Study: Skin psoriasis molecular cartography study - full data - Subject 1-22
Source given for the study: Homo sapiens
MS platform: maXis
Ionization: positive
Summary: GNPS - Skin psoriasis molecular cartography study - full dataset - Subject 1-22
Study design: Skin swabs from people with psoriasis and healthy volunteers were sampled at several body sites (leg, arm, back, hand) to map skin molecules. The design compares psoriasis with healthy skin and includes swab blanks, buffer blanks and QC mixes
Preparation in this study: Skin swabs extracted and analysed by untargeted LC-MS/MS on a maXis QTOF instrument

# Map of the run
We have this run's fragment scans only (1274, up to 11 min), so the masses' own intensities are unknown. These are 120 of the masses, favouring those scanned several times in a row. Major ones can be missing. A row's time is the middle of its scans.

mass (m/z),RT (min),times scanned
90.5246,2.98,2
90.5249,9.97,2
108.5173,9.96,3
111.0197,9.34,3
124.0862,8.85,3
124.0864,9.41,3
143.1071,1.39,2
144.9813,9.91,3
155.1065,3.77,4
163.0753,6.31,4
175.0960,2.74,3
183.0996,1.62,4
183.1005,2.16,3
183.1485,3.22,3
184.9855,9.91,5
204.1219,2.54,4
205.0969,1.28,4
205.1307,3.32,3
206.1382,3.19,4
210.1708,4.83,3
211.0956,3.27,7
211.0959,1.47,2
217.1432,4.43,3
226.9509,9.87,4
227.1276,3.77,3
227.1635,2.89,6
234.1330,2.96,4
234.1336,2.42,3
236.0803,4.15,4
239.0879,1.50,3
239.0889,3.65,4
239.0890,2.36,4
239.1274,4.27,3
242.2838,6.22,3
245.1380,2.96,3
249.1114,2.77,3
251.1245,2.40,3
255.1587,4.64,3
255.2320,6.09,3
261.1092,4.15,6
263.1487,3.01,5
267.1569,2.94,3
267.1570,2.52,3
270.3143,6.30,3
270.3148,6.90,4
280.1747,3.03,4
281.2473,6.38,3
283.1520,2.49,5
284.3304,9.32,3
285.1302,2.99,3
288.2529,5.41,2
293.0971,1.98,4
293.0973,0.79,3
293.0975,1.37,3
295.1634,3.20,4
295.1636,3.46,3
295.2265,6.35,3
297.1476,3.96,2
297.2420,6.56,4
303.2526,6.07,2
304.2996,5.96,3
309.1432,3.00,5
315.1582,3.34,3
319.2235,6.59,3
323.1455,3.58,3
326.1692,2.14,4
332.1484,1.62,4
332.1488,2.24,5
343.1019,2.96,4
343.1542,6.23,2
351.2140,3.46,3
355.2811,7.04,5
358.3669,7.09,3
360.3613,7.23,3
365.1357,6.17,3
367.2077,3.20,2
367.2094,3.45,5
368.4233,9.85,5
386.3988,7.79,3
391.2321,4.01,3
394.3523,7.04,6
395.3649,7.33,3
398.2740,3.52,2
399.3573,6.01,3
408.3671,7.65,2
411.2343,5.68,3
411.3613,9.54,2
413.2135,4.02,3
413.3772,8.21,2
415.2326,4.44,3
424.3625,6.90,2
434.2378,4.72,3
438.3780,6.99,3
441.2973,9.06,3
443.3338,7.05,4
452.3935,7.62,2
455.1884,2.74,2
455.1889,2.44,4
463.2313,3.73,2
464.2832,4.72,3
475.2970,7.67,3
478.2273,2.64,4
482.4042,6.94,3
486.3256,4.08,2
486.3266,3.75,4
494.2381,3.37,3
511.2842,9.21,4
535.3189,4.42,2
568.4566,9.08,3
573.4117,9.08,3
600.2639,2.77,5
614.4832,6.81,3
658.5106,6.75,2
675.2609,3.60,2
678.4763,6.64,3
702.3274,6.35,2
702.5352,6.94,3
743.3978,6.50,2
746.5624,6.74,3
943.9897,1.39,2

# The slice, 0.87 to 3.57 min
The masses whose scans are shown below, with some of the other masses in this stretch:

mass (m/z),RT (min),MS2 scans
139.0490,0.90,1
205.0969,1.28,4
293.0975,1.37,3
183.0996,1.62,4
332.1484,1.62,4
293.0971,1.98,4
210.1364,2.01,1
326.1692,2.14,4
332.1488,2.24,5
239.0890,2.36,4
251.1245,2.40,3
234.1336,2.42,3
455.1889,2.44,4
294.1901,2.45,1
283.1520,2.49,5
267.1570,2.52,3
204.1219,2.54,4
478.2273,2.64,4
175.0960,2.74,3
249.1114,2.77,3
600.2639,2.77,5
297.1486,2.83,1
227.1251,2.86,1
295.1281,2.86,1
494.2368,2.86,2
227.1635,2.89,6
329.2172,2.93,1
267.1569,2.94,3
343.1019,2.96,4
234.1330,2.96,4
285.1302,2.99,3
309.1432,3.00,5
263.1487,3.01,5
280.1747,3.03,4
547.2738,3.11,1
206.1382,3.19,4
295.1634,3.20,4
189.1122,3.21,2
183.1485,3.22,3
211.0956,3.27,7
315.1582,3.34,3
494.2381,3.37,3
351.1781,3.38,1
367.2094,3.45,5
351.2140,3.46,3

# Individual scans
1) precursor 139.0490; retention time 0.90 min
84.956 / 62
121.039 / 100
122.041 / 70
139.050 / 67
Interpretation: Best ion formula, uncertain: C6H7N2O2+. This scan alone may not settle the call.

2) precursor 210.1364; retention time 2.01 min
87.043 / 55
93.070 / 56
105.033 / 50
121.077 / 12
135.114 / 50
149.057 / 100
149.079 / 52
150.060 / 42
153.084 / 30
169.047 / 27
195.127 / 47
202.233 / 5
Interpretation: Not annotated.

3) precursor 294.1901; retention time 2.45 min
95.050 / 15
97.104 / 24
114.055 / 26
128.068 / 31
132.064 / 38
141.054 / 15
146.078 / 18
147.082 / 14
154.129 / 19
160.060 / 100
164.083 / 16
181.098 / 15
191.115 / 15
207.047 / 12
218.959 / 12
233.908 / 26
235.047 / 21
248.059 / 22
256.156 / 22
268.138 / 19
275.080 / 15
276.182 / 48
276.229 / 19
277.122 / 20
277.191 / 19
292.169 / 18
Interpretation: Best ion formula, uncertain: C13H28NO6+. This scan alone may not settle the call.

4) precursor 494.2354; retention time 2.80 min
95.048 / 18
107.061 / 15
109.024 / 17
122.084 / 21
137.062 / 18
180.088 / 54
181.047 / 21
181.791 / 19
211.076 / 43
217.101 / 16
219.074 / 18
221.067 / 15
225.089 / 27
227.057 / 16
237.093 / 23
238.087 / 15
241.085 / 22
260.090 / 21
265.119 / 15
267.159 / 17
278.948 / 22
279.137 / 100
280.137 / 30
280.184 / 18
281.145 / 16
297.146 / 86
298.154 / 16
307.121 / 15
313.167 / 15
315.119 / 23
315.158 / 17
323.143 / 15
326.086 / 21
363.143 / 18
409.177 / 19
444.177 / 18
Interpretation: Best ion formula, uncertain: C25H36NO9+. This scan alone may not settle the call.

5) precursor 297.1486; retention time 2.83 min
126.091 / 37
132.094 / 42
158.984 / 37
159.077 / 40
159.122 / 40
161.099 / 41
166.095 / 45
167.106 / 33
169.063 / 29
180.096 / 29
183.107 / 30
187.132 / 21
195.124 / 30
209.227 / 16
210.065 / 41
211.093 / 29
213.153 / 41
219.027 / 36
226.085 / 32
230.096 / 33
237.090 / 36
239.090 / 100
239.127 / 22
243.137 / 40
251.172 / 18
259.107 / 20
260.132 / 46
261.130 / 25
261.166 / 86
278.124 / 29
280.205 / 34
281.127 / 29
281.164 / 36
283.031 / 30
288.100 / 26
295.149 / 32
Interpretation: The ion is C19H21O3+. This scan alone may not settle the call. Much of the strong signal is not assigned to this ion.

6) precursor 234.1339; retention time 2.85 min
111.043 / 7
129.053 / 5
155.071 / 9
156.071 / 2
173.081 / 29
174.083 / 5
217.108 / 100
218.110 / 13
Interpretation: [M+NH4]+ of C10H16O5; best candidate, uncertain: Lactone G (AA-DEG), O=C1CCCCC(=O)OCCOCCO1. This scan alone may not settle the call. Confidence 0.60.
Peaks:
  155.071: C8H11O3+
  173.081: C8H13O4+ (loss of C2H7NO)
  217.108: C10H17O5+ (loss of NH3)
Candidates for C10H16O5 [M+NH4]+, with the chance of each:
  Lactone G (AA-DEG), O=C1CCCCC(=O)OCCOCCO1 60%
  6-(2-ethenoxyethoxy)-6-oxohexanoic acid, C=COCCOC(=O)CCCCC(=O)O 3%
  other 37%

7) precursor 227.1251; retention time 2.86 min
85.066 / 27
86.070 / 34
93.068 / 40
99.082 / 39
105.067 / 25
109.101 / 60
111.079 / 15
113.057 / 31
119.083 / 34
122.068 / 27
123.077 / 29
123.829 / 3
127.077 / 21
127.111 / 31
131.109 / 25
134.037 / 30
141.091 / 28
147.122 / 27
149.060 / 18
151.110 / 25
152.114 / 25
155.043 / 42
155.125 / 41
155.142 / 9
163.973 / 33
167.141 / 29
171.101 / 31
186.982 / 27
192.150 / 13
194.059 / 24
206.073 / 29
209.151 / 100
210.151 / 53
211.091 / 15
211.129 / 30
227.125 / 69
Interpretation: Best ion formula, uncertain: C10H20NaO4+. This ion alone may not settle the call.

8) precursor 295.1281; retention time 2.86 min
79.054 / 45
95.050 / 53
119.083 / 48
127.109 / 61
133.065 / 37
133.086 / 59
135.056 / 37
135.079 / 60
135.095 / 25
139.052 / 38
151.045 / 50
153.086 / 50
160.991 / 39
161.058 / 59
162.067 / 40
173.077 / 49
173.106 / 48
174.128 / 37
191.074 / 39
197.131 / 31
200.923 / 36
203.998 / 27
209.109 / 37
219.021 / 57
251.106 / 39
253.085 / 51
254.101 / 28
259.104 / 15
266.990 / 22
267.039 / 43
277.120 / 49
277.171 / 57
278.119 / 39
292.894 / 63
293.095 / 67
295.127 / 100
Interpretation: Small ions: 95.050 C6H7O+, 79.054 C6H7+.

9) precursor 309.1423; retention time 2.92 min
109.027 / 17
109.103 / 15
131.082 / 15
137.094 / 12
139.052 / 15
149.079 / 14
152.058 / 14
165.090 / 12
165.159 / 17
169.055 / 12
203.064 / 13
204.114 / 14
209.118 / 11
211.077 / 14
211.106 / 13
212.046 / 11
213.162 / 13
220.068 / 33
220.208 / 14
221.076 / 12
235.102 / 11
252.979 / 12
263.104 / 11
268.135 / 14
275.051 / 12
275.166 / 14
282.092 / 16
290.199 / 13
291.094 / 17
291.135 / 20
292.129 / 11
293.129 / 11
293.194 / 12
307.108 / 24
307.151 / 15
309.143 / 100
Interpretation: Best ion formula, uncertain: C15H21N2O5+. The call may need more than this one scan. Much of the strong signal is not assigned to this ion.

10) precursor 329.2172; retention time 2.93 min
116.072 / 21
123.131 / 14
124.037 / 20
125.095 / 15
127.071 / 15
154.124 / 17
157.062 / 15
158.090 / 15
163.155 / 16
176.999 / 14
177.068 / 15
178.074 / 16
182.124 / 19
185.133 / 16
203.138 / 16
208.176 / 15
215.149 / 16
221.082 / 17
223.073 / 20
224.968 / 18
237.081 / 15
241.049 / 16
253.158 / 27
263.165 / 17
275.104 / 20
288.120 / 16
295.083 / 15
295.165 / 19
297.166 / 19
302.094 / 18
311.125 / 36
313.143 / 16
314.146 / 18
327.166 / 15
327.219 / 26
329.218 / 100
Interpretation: The ion is C15H29N4O4+. This scan alone may not settle the call. Much of the strong signal is not assigned to this ion.

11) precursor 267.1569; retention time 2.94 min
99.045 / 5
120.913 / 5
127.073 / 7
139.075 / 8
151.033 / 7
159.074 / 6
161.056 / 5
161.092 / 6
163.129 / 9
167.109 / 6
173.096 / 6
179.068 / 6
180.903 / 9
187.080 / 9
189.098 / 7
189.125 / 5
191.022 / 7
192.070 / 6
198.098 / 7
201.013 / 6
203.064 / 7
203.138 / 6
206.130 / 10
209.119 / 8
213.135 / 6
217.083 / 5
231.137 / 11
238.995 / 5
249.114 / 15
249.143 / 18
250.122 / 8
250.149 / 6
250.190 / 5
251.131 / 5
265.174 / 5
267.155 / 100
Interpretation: Neutral losses: 2 H2O to 231.137. Small ions: 99.045 C5H7O2+.

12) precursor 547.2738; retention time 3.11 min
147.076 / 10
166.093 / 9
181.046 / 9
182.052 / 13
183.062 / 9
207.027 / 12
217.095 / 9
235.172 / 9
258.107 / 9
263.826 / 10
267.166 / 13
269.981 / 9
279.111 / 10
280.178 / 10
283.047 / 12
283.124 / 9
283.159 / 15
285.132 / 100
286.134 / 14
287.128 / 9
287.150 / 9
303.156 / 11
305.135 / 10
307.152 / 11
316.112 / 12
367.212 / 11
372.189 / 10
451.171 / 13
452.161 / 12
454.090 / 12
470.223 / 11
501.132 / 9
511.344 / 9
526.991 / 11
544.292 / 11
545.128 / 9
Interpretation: Best ion formula, uncertain: C24H44NaO12+. This ion alone may not settle the call.

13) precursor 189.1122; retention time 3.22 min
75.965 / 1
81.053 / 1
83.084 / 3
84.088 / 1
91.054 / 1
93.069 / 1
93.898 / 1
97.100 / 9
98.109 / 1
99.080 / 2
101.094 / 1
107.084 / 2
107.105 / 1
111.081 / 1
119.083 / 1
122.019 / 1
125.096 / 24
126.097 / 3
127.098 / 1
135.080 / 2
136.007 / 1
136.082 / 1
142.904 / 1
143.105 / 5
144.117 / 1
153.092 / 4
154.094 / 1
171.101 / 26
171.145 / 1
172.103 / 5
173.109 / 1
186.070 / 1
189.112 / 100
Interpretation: Azelaic acid, C9H16O4, [M+H]+, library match (level 2). SMILES O=C(O)CCCCCCCC(=O)O Stereochemistry is not determined.
Peaks:
  83.084: C6H11+
  91.054: C7H7+
  93.069: C7H9+
  97.100: C7H13+ (loss of C2H4O4)
  111.081: C7H11O+ (loss of C2H6O3)
  125.096: C8H13O+ (loss of CH2O2 + H2O)
  135.080: C9H11O+ (loss of 3 H2O)
  153.092: C9H13O2+ (loss of 2 H2O)
  171.101: C9H15O3+ (loss of H2O)
  189.112: precursor

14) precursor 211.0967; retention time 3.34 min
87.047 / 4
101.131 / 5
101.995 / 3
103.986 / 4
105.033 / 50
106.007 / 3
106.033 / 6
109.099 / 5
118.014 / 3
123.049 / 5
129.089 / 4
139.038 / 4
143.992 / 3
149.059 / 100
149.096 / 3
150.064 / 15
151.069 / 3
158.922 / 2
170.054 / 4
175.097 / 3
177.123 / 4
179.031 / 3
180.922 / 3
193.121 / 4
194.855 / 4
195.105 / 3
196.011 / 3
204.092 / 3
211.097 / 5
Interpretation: Comes out with scan 13, and together they fit one molecule, C9H16O4, as [M+H]+ there and [M+Na]+ here. From this scan alone: [M+H]+ of C11H14O4; best candidate, uncertain: 2-(2-Hydroxyethoxy)ethyl benzoate, O=C(OCCOCCO)c1ccccc1. This scan alone may not settle the call. Confidence 0.52.
Peaks:
  105.033: C7H5O+
  149.059: C9H9O2+ (loss of C2H6O2)
  211.097: precursor
Candidates for C11H14O4 [M+H]+, with the chance of each:
  2-(2-Hydroxyethoxy)ethyl benzoate, O=C(OCCOCCO)c1ccccc1 52%
  2-(1-hydroxyethoxy)ethyl benzoate, CC(O)OCCOC(=O)c1ccccc1 3%
  other 45%

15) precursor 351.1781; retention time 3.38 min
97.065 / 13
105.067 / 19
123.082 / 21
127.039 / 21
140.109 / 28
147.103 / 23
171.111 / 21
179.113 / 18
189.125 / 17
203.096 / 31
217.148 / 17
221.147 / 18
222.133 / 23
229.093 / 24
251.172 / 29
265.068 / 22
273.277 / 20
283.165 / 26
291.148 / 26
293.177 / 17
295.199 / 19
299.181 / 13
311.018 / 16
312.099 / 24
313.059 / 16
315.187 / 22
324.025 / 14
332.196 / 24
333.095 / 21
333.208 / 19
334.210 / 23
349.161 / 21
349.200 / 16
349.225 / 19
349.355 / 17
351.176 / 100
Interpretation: Best ion formula, uncertain: C17H28NaO6+. The call may need more than this one scan. Much of the strong signal is not assigned to this ion.

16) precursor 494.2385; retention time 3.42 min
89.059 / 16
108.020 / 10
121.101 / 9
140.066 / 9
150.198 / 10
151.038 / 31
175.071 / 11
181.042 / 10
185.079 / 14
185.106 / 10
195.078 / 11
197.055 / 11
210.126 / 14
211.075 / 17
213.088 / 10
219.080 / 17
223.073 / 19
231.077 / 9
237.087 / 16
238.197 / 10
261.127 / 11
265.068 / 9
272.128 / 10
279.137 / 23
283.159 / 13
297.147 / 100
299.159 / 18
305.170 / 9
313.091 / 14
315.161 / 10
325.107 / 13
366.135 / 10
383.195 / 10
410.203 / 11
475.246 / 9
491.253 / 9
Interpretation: Tentatively O=C(CCc1ccc(O)cc1)CC(CCc1ccc(O)cc1)OC1OC(CO)C(O)C(O)C1O or a related isomer (C25H32O9, [M+NH4]+). This scan alone may not settle the call. Confidence 0.69.
Peaks:
  89.059: C4H9O2+
  108.020: C6H4O2+•
  121.101: C9H13+
  151.038: C8H7O3+
  185.079: C9H13O4+
  210.126: C15H16N+
  211.075: C14H11O2+
  219.080: C16H11O+
  261.127: C19H17O+
  272.128: C16H18NO3+
  297.147: C19H21O3+
  313.091: C14H17O8+
  315.161: C22H21NO+•
Candidates for C25H32O9 [M+NH4]+, with the chance of each:
  O=C(CCc1ccc(O)cc1)CC(CCc1ccc(O)cc1)OC1OC(CO)C(O)C(O)C1O 46%
  other 54%

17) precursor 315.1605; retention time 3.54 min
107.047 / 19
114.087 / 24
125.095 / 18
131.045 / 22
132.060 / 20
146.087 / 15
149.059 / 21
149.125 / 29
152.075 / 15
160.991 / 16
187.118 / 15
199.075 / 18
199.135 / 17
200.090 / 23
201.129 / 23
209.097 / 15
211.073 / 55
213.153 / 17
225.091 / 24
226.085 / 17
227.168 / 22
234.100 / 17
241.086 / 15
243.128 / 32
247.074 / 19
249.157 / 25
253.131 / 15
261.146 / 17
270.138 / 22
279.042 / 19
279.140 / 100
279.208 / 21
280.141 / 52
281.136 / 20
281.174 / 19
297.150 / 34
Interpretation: Best ion formula, uncertain: C19H23O4+. Much of the strong signal is not assigned to this ion.

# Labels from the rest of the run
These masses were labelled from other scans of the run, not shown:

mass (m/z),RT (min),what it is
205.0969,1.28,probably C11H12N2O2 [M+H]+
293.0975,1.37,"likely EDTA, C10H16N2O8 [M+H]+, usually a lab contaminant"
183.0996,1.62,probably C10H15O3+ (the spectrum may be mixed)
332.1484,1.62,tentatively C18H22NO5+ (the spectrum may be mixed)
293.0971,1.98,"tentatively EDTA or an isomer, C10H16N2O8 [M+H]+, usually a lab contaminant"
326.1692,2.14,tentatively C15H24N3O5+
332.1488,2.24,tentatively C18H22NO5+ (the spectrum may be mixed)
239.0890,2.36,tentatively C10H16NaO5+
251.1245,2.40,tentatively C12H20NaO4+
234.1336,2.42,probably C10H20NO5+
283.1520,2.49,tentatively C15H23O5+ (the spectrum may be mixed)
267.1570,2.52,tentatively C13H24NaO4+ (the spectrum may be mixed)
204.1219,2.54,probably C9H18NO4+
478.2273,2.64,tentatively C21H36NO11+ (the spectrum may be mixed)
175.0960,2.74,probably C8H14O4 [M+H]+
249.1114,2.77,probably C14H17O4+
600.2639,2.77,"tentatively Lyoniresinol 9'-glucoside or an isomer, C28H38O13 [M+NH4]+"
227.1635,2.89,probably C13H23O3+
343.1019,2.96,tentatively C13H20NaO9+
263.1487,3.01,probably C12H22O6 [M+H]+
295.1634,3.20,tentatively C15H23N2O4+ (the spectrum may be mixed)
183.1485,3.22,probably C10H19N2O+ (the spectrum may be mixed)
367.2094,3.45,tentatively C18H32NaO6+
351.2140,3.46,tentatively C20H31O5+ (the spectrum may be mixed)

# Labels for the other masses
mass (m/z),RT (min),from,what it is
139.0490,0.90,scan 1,tentatively C6H7N2O2+
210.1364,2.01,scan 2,unassigned
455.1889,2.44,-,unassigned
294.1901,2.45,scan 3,tentatively C13H28NO6+
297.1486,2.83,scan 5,probably C19H21O3+ (the spectrum may be mixed)
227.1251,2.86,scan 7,tentatively C10H20NaO4+
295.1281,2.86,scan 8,unassigned
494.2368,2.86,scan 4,tentatively C25H36NO9+
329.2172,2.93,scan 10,probably C15H29N4O4+ (the spectrum may be mixed)
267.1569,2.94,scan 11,unassigned
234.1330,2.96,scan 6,"tentatively Lactone G (AA-DEG), C10H16O5 [M+NH4]+, usually a lab contaminant"
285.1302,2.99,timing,probably [M+Na]+ of the molecule that gives 263.1487 (C12H22O6)
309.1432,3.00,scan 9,tentatively C15H21N2O5+ (the spectrum may be mixed)
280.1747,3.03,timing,probably [M+NH4]+ of the molecule that gives 263.1487 (C12H22O6)
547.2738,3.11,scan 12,tentatively C24H44NaO12+
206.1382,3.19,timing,probably [M+NH4]+ of the molecule that gives 189.1122 (putatively Azelaic acid)
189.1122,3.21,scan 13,"putatively Azelaic acid, C9H16O4 [M+H]+"
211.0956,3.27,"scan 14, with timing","tentatively 2-(2-Hydroxyethoxy)ethyl benzoate, C11H14O4 [M+H]+, usually a lab contaminant, though it may just be [M+Na]+ of the molecule that gives 189.1122 (putatively Azelaic acid)"
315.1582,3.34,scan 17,tentatively C19H23O4+ (the spectrum may be mixed)
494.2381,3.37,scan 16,"tentatively O=C(CCc1ccc(O)cc1)CC(CCc1ccc(O)cc1)OC1OC(CO)C(O)C(O)C1O or an isomer, C25H32O9 [M+NH4]+"
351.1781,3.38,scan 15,tentatively C17H28NaO6+ (the spectrum may be mixed)

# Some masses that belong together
- At 3.01 min, 3 masses probably come from one molecule, C12H22O6: 263.1487 [M+H]+, 285.1302 [M+Na]+ and 280.1747 [M+NH4]+.
- At 3.21 min, 2 masses probably come from one molecule, putatively Azelaic acid (C9H16O4): 189.1122 [M+H]+ and 206.1382 [M+NH4]+.